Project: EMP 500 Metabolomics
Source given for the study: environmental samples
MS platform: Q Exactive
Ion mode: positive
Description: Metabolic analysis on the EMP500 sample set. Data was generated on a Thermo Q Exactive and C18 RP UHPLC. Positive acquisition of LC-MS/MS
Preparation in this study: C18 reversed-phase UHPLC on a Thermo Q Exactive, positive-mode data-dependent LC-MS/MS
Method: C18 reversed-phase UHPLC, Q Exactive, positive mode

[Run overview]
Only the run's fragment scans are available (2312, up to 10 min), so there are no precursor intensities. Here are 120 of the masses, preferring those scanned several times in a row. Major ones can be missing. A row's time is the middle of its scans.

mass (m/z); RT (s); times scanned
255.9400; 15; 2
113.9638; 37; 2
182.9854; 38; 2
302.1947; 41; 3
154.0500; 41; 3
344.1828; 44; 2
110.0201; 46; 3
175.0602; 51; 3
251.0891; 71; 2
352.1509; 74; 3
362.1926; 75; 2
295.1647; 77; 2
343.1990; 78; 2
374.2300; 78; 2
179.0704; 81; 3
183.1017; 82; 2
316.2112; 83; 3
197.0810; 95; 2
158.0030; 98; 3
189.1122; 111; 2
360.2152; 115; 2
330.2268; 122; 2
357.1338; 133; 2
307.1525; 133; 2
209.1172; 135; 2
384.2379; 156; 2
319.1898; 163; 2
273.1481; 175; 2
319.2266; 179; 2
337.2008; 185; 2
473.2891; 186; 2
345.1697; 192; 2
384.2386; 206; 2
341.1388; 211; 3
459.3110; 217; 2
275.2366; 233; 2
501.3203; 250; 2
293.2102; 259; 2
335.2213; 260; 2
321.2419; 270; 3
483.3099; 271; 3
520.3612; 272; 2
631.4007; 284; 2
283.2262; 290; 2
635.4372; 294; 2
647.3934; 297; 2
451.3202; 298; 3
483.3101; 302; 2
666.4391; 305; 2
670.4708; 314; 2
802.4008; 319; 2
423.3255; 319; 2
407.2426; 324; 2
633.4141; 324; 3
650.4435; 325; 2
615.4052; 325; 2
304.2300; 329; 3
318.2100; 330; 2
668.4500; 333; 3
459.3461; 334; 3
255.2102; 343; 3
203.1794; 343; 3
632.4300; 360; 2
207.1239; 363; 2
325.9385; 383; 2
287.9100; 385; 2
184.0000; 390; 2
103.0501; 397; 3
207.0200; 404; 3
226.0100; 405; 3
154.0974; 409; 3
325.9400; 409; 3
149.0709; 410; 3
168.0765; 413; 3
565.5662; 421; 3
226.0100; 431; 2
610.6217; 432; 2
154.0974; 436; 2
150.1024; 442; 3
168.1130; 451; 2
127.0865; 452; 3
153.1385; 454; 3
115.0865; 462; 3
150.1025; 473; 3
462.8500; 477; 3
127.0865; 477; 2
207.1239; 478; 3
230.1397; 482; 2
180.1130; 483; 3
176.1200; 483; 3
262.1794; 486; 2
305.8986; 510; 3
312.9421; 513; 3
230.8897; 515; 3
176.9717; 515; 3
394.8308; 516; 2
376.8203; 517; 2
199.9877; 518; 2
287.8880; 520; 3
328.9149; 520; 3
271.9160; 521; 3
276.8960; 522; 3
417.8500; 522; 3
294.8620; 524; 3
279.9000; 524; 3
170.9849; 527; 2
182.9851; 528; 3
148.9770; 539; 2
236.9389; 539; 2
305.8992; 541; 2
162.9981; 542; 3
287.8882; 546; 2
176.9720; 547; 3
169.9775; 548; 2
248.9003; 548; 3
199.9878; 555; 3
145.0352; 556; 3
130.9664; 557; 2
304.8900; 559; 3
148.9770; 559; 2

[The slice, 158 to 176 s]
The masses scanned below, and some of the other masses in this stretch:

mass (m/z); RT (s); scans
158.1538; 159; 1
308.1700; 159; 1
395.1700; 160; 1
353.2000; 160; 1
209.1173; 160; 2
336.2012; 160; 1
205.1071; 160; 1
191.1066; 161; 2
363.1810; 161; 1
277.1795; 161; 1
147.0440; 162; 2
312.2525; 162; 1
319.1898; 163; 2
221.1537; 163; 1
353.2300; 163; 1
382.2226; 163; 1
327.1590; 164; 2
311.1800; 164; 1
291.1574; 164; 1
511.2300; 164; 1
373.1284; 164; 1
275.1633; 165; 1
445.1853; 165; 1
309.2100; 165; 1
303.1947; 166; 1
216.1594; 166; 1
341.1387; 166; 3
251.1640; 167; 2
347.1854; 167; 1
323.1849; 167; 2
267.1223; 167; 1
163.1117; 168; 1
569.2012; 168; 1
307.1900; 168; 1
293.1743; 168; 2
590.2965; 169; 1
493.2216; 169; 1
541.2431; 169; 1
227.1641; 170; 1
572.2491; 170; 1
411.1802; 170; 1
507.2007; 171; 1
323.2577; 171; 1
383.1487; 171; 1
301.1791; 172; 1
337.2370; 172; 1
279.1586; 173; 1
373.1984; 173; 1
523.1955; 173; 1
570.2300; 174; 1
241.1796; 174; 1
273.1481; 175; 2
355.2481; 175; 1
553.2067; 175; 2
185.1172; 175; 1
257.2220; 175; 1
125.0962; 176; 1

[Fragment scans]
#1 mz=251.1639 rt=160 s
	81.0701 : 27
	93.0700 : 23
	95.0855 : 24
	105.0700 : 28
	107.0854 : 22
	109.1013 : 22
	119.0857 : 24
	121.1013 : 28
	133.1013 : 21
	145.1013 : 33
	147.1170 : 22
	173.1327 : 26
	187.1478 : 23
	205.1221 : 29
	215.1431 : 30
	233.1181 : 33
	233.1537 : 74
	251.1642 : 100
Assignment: The ion is C15H23O3+. Confidence 1.00.
Peaks: 81.0701 C6H9+; 93.0700 C7H9+; 95.0855 C7H11+; 105.0700 C8H9+; 107.0854 C8H11+; 109.1013 C8H13+; 119.0857 C9H11+; 173.1327 C13H17+ (C2H6O3 lost); 187.1478 C14H19+ (CH2O2 + H2O lost); 205.1221 C13H17O2+ (C2H6O lost); 215.1431 C15H19O+ (2 H2O lost); 233.1537 C15H21O2+ (H2O lost); 251.1642 C15H23O3+ (precursor)

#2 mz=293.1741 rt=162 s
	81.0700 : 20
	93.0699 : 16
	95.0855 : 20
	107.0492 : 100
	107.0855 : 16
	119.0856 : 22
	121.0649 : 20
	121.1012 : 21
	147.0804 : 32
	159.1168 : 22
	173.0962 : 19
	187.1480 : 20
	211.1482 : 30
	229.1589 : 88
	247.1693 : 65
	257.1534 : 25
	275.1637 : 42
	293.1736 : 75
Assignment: The ion is C17H25O4+. Confidence 1.00.
Peaks: 81.0700 C6H9+; 93.0699 C7H9+; 95.0855 C7H11+; 107.0492 C7H7O+; 107.0855 C8H11+; 119.0856 C9H11+; 121.0649 C8H9O+; 147.0804 C10H11O+; 173.0962 C12H13O+; 187.1480 C14H19+; 211.1482 C16H19+; 229.1589 C16H21O+ (CH2O2 + H2O lost); 247.1693 C16H23O2+ (CH2O2 lost); 257.1534 C17H21O2+ (2 H2O lost); 275.1637 C17H23O3+ (H2O lost); 293.1736 C17H25O4+ (precursor)

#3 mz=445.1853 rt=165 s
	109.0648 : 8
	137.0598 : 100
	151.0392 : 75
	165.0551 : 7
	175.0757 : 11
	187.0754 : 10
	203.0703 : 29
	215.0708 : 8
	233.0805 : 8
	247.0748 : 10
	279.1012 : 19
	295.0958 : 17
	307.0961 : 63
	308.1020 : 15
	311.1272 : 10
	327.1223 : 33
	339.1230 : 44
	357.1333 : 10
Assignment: Tentative composition C24H29O8+. Confidence 0.61.
Peaks: 109.0648 C7H9O+; 137.0598 C8H9O2+; 151.0392 C8H7O3+; 165.0551 C9H9O3+; 175.0757 C11H11O2+; 187.0754 C12H11O2+; 203.0703 C12H11O3+; 215.0708 C13H11O3+; 233.0805 C13H13O4+; 279.1012 C18H15O3+; 295.0958 C18H15O4+; 311.1272 C19H19O4+; 327.1223 C19H19O5+; 339.1230 C20H19O5+; 357.1333 C20H21O6+ (C4H8O2 lost)

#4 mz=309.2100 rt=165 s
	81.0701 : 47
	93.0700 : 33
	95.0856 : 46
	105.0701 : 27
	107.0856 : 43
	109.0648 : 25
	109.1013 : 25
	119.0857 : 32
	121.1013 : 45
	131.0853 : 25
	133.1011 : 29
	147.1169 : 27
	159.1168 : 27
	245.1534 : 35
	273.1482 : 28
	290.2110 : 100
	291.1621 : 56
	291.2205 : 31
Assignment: By mass alone: 119.0857 C9H11+, 109.1013 C8H13+, 109.0648 C7H9O+, 107.0856 C8H11+, 105.0701 C8H9+, 95.0856 C7H11+, 93.0700 C7H9+, 81.0701 C6H9+. No formula scored well. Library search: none.

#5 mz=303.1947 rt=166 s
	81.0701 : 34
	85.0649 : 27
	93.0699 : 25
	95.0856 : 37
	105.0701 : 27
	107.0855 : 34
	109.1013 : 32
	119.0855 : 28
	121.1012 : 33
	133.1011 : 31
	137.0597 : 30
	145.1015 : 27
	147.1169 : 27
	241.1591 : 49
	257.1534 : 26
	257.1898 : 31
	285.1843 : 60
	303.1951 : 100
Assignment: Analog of 3,8,12,16-tetramethyl-7,18-dioxatricyclo[13.3.0.06,8]octadeca-2,11,15-trien-17-one (CC1=CCCC2(C)OC2CCC(C)=CC2OC(=O)C(C)=C2CC1); mass difference -14.0157, -CH2. Formula C19H26O3, [M+H]+. Probably one CH2 fewer (demethylated form or lower homolog); the site is not known. The link is tentative.
Peaks: 81.0701 C6H9+; 85.0649 C5H9O+; 93.0699 C7H9+; 95.0856 C7H11+; 105.0701 C8H9+; 107.0855 C8H11+; 109.1013 C8H13+; 119.0855 C9H11+; 241.1591 C17H21O+ (C2H6O2 lost); 257.1898 C18H25O+ (CH2O2 lost); 285.1843 C19H25O2+ (H2O lost); 303.1951 C19H27O3+ (precursor)

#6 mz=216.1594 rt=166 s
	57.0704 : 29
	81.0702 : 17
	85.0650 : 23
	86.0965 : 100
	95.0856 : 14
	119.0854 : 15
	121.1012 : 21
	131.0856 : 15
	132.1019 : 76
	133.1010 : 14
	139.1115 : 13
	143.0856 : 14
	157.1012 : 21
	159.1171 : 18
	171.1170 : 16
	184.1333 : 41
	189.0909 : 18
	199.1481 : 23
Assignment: Ion C11H22NO3+, likely [M+H]+ of C11H21NO3; structure open. Confidence 0.81.
Ranked candidates for C11H21NO3 [M+H]+: 4-methyl-2-(2-methylbutanoylamino)pentanoic acid, CCC(C)C(=O)NC(CC(C)C)C(=O)O (13%); 4-methyl-2-(pentanoylamino)pentanoic acid, CCCCC(=O)NC(CC(C)C)C(=O)O (in silico) (11%); 4-methyl-2-(3-methylbutanoylamino)pentanoic acid, CC(C)CC(=O)NC(CC(C)C)C(=O)O (in silico) (3%); something else (73%)
Peaks: 57.0704 C4H9+; 81.0702 C6H9+; 85.0650 C5H9O+; 86.0965 C5H12N+; 95.0856 C7H11+; 119.0854 C9H11+; 132.1019 C6H14NO2+ (C5H8O lost); 139.1115 C9H15O+ (C2H7NO2 lost); 184.1333 C10H18NO2+ (CH4O lost)

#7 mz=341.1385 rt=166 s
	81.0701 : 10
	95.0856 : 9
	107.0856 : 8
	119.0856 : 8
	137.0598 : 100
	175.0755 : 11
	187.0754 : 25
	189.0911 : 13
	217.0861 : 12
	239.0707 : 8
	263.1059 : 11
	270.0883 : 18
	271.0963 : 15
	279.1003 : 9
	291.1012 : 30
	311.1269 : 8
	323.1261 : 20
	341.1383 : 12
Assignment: The ion is C20H21O5+. Confidence 1.00.
Peaks: 81.0701 C6H9+; 95.0856 C7H11+; 107.0856 C8H11+; 119.0856 C9H11+; 137.0598 C8H9O2+; 175.0755 C11H11O2+; 187.0754 C12H11O2+; 189.0911 C12H13O2+; 217.0861 C13H13O3+; 239.0707 C15H11O3+; 263.1059 C18H15O2+ (C2H6O3 lost); 270.0883 C16H14O4+•; 271.0963 C16H15O4+ (C4H6O lost); 279.1003 C18H15O3+ (C2H6O2 lost); 291.1012 C19H15O3+; 311.1269 C19H19O4+ (CH2O lost); 341.1383 C20H21O5+ (precursor)

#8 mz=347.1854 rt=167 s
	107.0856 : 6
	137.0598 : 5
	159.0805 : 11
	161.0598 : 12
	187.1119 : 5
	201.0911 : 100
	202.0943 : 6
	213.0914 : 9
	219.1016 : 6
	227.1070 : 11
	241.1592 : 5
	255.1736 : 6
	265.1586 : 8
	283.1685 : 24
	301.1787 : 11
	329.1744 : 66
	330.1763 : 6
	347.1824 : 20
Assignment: The ion is C20H27O5+. Confidence 1.00. Class: Prenol lipids.
Peaks: 107.0856 C8H11+; 137.0598 C8H9O2+; 159.0805 C11H11O+; 161.0598 C10H9O2+; 187.1119 C13H15O+; 201.0911 C13H13O2+; 213.0914 C14H13O2+; 219.1016 C13H15O3+; 227.1070 C15H15O2+; 241.1592 C17H21O+; 255.1736 C18H23O+ (C2H4O4 lost); 265.1586 C19H21O+; 283.1685 C19H23O2+ (CH2O2 + H2O lost); 301.1787 C19H25O3+ (CH2O2 lost); 329.1744 C20H25O4+ (H2O lost); 347.1824 C20H27O5+ (precursor)

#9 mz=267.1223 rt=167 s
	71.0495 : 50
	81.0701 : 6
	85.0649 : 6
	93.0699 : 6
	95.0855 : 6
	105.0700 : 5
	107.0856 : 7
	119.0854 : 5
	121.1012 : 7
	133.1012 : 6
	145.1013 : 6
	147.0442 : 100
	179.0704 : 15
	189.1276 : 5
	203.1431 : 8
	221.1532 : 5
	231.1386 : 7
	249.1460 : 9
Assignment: The ion is C14H19O5+. Confidence 0.98.
Peaks: 71.0495 C4H7O+; 81.0701 C6H9+; 85.0649 C5H9O+; 93.0699 C7H9+; 95.0855 C7H11+; 105.0700 C8H9+; 107.0856 C8H11+; 119.0854 C9H11+; 147.0442 C9H7O2+; 179.0704 C10H11O3+ (C4H8O2 lost); 189.1276 C13H17O+ (CH2O4 lost)

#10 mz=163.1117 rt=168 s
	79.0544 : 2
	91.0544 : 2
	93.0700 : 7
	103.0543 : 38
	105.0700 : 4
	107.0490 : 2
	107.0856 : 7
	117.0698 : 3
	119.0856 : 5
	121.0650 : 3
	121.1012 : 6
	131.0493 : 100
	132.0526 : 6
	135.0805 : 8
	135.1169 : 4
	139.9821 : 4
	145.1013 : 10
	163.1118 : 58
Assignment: The ion is C11H15O+.

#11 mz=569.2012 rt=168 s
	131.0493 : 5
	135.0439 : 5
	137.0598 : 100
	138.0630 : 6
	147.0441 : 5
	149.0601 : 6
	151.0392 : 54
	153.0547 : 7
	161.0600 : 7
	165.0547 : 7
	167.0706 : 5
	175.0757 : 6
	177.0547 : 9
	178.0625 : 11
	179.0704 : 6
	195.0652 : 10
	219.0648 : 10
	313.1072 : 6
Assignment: Tentative composition C30H33O11+. Confidence 0.60.
Peaks: 131.0493 C9H7O+; 135.0439 C8H7O2+; 137.0598 C8H9O2+; 147.0441 C9H7O2+; 149.0601 C9H9O2+; 151.0392 C8H7O3+; 153.0547 C8H9O3+; 161.0600 C10H9O2+; 165.0547 C9H9O3+; 167.0706 C9H11O3+; 175.0757 C11H11O2+; 177.0547 C10H9O3+; 178.0625 C10H10O3+•; 179.0704 C10H11O3+; 195.0652 C10H11O4+; 219.0648 C12H11O4+; 313.1072 C18H17O5+

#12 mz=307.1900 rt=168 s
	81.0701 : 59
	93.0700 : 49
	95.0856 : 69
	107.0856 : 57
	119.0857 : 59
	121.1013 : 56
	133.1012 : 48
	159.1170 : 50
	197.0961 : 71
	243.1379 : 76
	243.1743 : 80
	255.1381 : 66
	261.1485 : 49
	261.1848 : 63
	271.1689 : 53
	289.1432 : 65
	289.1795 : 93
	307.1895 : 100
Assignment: Ion C18H27O4+, likely [M+H]+ of C18H26O4; structure open. Confidence 0.72.
Peaks: 81.0701 C6H9+; 93.0700 C7H9+; 95.0856 C7H11+; 107.0856 C8H11+; 119.0857 C9H11+; 243.1379 C16H19O2+; 243.1743 C17H23O+ (CH2O2 + H2O lost); 255.1381 C17H19O2+; 261.1485 C16H21O3+ (C2H6O lost); 261.1848 C17H25O2+ (CH2O2 lost); 271.1689 C18H23O2+ (2 H2O lost); 289.1795 C18H25O3+ (H2O lost); 307.1895 C18H27O4+ (precursor)

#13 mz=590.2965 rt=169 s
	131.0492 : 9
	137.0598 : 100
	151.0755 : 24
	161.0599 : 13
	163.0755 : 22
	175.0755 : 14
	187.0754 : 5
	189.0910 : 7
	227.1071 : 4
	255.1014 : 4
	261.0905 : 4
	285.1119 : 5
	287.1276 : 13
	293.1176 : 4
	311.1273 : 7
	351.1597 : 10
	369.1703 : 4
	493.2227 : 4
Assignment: Tentative composition C31H44NO10+. Confidence 0.58.
Peaks: 131.0492 C9H7O+; 137.0598 C8H9O2+; 151.0755 C9H11O2+; 161.0599 C10H9O2+; 163.0755 C10H11O2+; 175.0755 C11H11O2+; 187.0754 C12H11O2+; 189.0910 C12H13O2+; 255.1014 C16H15O3+; 285.1119 C17H17O4+; 287.1276 C17H19O4+; 311.1273 C19H19O4+; 351.1597 C22H23O4+; 493.2227 C29H33O7+

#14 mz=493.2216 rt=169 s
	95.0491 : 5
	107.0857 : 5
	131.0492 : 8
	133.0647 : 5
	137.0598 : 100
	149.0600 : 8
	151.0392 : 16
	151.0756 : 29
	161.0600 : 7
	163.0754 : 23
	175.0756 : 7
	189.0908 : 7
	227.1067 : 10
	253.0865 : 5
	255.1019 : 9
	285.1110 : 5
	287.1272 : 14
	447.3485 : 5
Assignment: Tentative composition C29H33O7+. Confidence 0.81.
Peaks: 95.0491 C6H7O+; 107.0857 C8H11+; 131.0492 C9H7O+; 133.0647 C9H9O+; 137.0598 C8H9O2+; 149.0600 C9H9O2+; 151.0392 C8H7O3+; 151.0756 C9H11O2+; 161.0600 C10H9O2+; 163.0754 C10H11O2+; 175.0756 C11H11O2+; 189.0908 C12H13O2+; 227.1067 C15H15O2+; 253.0865 C16H13O3+; 255.1019 C16H15O3+; 285.1110 C17H17O4+; 287.1272 C17H19O4+

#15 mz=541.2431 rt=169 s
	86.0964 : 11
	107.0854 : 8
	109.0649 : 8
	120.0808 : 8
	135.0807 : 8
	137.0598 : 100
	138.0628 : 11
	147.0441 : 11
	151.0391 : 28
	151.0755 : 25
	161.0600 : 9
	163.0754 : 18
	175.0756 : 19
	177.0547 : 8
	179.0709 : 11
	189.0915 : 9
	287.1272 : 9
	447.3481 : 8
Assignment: By mass alone: 135.0807 C9H11O+, 120.0808 C8H10N+, 109.0649 C7H9O+, 107.0854 C8H11+, 86.0964 C5H12N+. No formula scored well. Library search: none.

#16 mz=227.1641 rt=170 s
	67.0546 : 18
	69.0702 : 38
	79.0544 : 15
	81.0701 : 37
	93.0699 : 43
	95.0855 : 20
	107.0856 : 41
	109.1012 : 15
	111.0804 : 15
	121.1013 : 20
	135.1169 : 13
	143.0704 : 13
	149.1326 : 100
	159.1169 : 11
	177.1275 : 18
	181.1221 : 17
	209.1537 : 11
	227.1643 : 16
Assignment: Ion C13H23O3+, likely [M+H]+ of C13H22O3; structure open. Confidence 0.74.
Peaks: 67.0546 C5H7+; 69.0702 C5H9+; 79.0544 C6H7+; 81.0701 C6H9+; 93.0699 C7H9+; 95.0855 C7H11+; 107.0856 C8H11+; 109.1012 C8H13+; 111.0804 C7H11O+; 135.1169 C10H15+ (C3H8O3 lost); 143.0704 C7H11O3+ (C6H12 lost); 149.1326 C11H17+ (C2H6O3 lost); 177.1275 C12H17O+; 181.1221 C11H17O2+ (C2H6O lost); 209.1537 C13H21O2+ (H2O lost); 227.1643 C13H23O3+ (precursor)

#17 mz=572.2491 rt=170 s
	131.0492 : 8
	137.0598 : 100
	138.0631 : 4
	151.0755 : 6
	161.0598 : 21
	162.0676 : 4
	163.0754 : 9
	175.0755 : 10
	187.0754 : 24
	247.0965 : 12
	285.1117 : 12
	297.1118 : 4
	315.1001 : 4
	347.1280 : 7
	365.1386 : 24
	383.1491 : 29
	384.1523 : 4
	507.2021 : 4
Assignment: Ion C30H38NO10+, likely [M+NH4]+ of C30H34O10; structure open. Confidence 0.99.
Peaks: 131.0492 C9H7O+; 137.0598 C8H9O2+; 151.0755 C9H11O2+; 161.0598 C10H9O2+; 163.0754 C10H11O2+; 175.0755 C11H11O2+; 187.0754 C12H11O2+; 247.0965 C14H15O4+; 285.1117 C17H17O4+; 347.1280 C22H19O4+; 365.1386 C22H21O5+; 383.1491 C22H23O6+

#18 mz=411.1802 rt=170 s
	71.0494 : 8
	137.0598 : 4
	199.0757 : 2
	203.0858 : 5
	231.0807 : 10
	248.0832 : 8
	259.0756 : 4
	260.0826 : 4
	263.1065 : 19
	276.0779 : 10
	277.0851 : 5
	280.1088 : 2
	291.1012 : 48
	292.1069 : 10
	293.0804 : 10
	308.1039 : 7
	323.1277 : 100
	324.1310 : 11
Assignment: Ion C24H27O6+, likely [M+H]+ of C24H26O6; structure open. Confidence 0.76.
Peaks: 71.0494 C4H7O+; 137.0598 C8H9O2+; 203.0858 C16H11+; 231.0807 C17H11O+; 263.1065 C18H15O2+; 277.0851 C18H13O3+; 291.1012 C19H15O3+; 293.0804 C18H13O4+; 323.1277 C20H19O4+ (C4H8O2 lost)

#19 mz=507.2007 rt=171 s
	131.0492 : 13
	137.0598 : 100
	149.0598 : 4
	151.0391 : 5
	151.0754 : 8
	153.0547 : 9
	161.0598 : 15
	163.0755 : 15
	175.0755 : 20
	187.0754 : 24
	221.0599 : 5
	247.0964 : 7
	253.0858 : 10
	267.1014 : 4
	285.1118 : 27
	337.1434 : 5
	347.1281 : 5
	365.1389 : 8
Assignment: Ion C29H31O8+, likely [M+H]+ of C29H30O8; structure open. Confidence 0.92.
Peaks: 131.0492 C9H7O+; 137.0598 C8H9O2+; 149.0598 C9H9O2+; 151.0391 C8H7O3+; 151.0754 C9H11O2+; 153.0547 C8H9O3+; 161.0598 C10H9O2+; 163.0755 C10H11O2+; 175.0755 C11H11O2+; 187.0754 C12H11O2+; 221.0599 C15H9O2+; 247.0964 C14H15O4+; 253.0858 C16H13O3+; 267.1014 C17H15O3+; 285.1118 C17H17O4+; 337.1434 C21H21O4+; 347.1281 C22H19O4+; 365.1389 C22H21O5+

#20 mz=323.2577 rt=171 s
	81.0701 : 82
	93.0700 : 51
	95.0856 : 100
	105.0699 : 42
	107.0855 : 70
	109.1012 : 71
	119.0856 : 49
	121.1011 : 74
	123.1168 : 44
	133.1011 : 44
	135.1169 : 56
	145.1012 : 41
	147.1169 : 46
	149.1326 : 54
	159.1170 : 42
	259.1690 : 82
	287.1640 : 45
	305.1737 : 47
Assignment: Ion C20H35O3+, likely [M+H]+ of C20H34O3; structure open. Confidence 0.83.
Peaks: 81.0701 C6H9+; 93.0700 C7H9+; 95.0856 C7H11+; 105.0699 C8H9+; 107.0855 C8H11+; 109.1012 C8H13+; 119.0856 C9H11+; 123.1168 C9H15+; 135.1169 C10H15+; 149.1326 C11H17+

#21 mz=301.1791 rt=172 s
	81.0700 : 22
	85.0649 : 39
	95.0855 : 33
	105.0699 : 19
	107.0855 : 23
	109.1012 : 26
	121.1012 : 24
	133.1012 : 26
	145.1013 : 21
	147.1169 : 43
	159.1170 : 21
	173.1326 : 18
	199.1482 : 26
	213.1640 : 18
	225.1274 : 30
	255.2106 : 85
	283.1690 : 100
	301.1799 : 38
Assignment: The ion is C19H25O3+. Confidence 1.00.
Peaks: 81.0700 C6H9+; 85.0649 C5H9O+; 95.0855 C7H11+; 105.0699 C8H9+; 107.0855 C8H11+; 109.1012 C8H13+; 173.1326 C13H17+; 199.1482 C15H19+; 213.1640 C16H21+ (C3H4O3 lost); 225.1274 C16H17O+ (C3H8O2 lost); 283.1690 C19H23O2+ (H2O lost); 301.1799 C19H25O3+ (precursor)

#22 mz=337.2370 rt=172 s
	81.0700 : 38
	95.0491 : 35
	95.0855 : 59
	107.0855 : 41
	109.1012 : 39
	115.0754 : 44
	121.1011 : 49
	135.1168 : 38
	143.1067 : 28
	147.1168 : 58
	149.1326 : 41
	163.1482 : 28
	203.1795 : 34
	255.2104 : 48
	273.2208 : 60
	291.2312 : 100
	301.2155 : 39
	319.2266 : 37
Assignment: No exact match. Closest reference: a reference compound, CC(=CCO)CCC1C(C)(O)CCC2C(C)(C(=O)O)CCCC12C ([M+H-H2O]+ 321.2424), shifted by +15.9949 (+O). Ion formula C20H33O4+. The link is tentative.
Peaks: 81.0700 C6H9+; 95.0491 C6H7O+; 95.0855 C7H11+; 107.0855 C8H11+; 109.1012 C8H13+; 135.1168 C10H15+; 149.1326 C11H17+; 163.1482 C12H19+; 273.2208 C19H29O+ (CH2O2 + H2O lost); 291.2312 C19H31O2+ (CH2O2 lost); 301.2155 C20H29O2+ (2 H2O lost); 319.2266 C20H31O3+ (H2O lost)

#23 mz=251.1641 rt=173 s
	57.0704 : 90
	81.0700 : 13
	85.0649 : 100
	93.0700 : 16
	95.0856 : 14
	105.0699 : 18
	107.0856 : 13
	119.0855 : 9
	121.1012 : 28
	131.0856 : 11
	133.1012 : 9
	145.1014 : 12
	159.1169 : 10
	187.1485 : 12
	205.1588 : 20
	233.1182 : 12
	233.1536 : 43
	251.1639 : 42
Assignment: Ion C15H23O3+, likely [M+H]+ of C15H22O3; structure open. This scan alone may not settle the call. Confidence 0.77.
Peaks: 57.0704 C4H9+; 81.0700 C6H9+; 85.0649 C5H9O+; 93.0700 C7H9+; 95.0856 C7H11+; 105.0699 C8H9+; 107.0856 C8H11+; 119.0855 C9H11+; 187.1485 C14H19+ (CH2O2 + H2O lost); 205.1588 C14H21O+ (CH2O2 lost); 233.1536 C15H21O2+ (H2O lost); 251.1639 C15H23O3+ (precursor)

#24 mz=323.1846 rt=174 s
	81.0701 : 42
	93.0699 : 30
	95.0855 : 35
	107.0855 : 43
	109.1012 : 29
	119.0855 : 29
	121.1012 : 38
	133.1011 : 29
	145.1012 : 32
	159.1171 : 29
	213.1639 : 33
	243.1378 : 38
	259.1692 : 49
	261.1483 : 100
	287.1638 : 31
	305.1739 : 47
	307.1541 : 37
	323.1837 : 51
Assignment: Ion C18H27O5+, likely [M+H]+ of C18H26O5; structure open. Confidence 0.74.
Peaks: 81.0701 C6H9+; 93.0699 C7H9+; 95.0855 C7H11+; 107.0855 C8H11+; 109.1012 C8H13+; 119.0855 C9H11+; 213.1639 C16H21+; 243.1378 C16H19O2+; 259.1692 C17H23O2+ (CH2O2 + H2O lost); 261.1483 C16H21O3+ (C2H6O2 lost); 287.1638 C18H23O3+ (2 H2O lost); 305.1739 C18H25O4+ (H2O lost); 307.1541 C17H23O5+ (CH4 lost); 323.1837 C18H27O5+ (precursor)

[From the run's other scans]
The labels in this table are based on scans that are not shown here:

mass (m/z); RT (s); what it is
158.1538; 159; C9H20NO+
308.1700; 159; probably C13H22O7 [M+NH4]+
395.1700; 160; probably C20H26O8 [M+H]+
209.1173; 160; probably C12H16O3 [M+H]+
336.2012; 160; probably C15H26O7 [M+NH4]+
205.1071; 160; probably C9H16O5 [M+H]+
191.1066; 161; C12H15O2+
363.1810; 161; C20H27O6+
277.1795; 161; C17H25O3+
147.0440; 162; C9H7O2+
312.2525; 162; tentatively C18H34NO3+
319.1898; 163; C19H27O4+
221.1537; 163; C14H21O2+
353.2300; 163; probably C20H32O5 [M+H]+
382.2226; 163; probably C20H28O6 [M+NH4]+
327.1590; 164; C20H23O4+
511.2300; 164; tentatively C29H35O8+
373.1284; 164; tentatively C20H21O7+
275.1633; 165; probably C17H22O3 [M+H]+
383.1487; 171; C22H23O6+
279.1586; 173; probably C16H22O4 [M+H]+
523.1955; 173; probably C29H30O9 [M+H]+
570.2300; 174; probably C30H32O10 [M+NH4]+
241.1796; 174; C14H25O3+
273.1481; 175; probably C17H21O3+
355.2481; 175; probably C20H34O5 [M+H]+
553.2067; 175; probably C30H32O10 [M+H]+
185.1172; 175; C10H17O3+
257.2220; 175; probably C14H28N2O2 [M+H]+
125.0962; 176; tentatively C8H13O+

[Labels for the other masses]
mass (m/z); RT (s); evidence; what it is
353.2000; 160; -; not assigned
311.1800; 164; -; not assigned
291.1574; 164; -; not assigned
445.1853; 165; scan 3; tentatively C24H29O8+
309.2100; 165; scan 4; not assigned
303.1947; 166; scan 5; probably C19H26O3 [M+H]+
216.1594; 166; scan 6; probably C11H21NO3 [M+H]+
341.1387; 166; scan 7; C20H21O5+
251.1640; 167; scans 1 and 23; probably C15H22O3 [M+H]+
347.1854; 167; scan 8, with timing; probably [M+H-H2O]+ of the molecule that gives 382.2226 (C20H28O6)
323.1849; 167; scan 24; probably C18H26O5 [M+H]+
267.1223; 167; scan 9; C14H19O5+
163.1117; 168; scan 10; probably C11H15O+
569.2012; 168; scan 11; tentatively C30H33O11+
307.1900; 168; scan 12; probably C18H26O4 [M+H]+
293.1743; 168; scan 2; C17H25O4+
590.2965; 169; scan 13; tentatively C31H44NO10+
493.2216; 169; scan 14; tentatively C29H33O7+
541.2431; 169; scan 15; not assigned
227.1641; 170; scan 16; probably C13H22O3 [M+H]+
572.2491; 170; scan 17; probably C30H34O10 [M+NH4]+
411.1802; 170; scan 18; probably C24H26O6 [M+H]+
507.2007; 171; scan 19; probably C29H30O8 [M+H]+
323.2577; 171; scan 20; probably C20H34O3 [M+H]+
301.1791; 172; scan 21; C19H25O3+
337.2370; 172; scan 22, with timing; probably [M+H-H2O]+ of the molecule that gives 355.2481 (C20H34O5)
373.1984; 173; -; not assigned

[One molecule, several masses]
- At 163 s, 2 masses probably come from one molecule, C20H28O6: 382.2226 [M+NH4]+ and 347.1854 [M+H-H2O]+.
- At 175 s, 2 masses probably come from one molecule, C20H34O5: 355.2481 [M+H]+ and 337.2370 [M+H-H2O]+.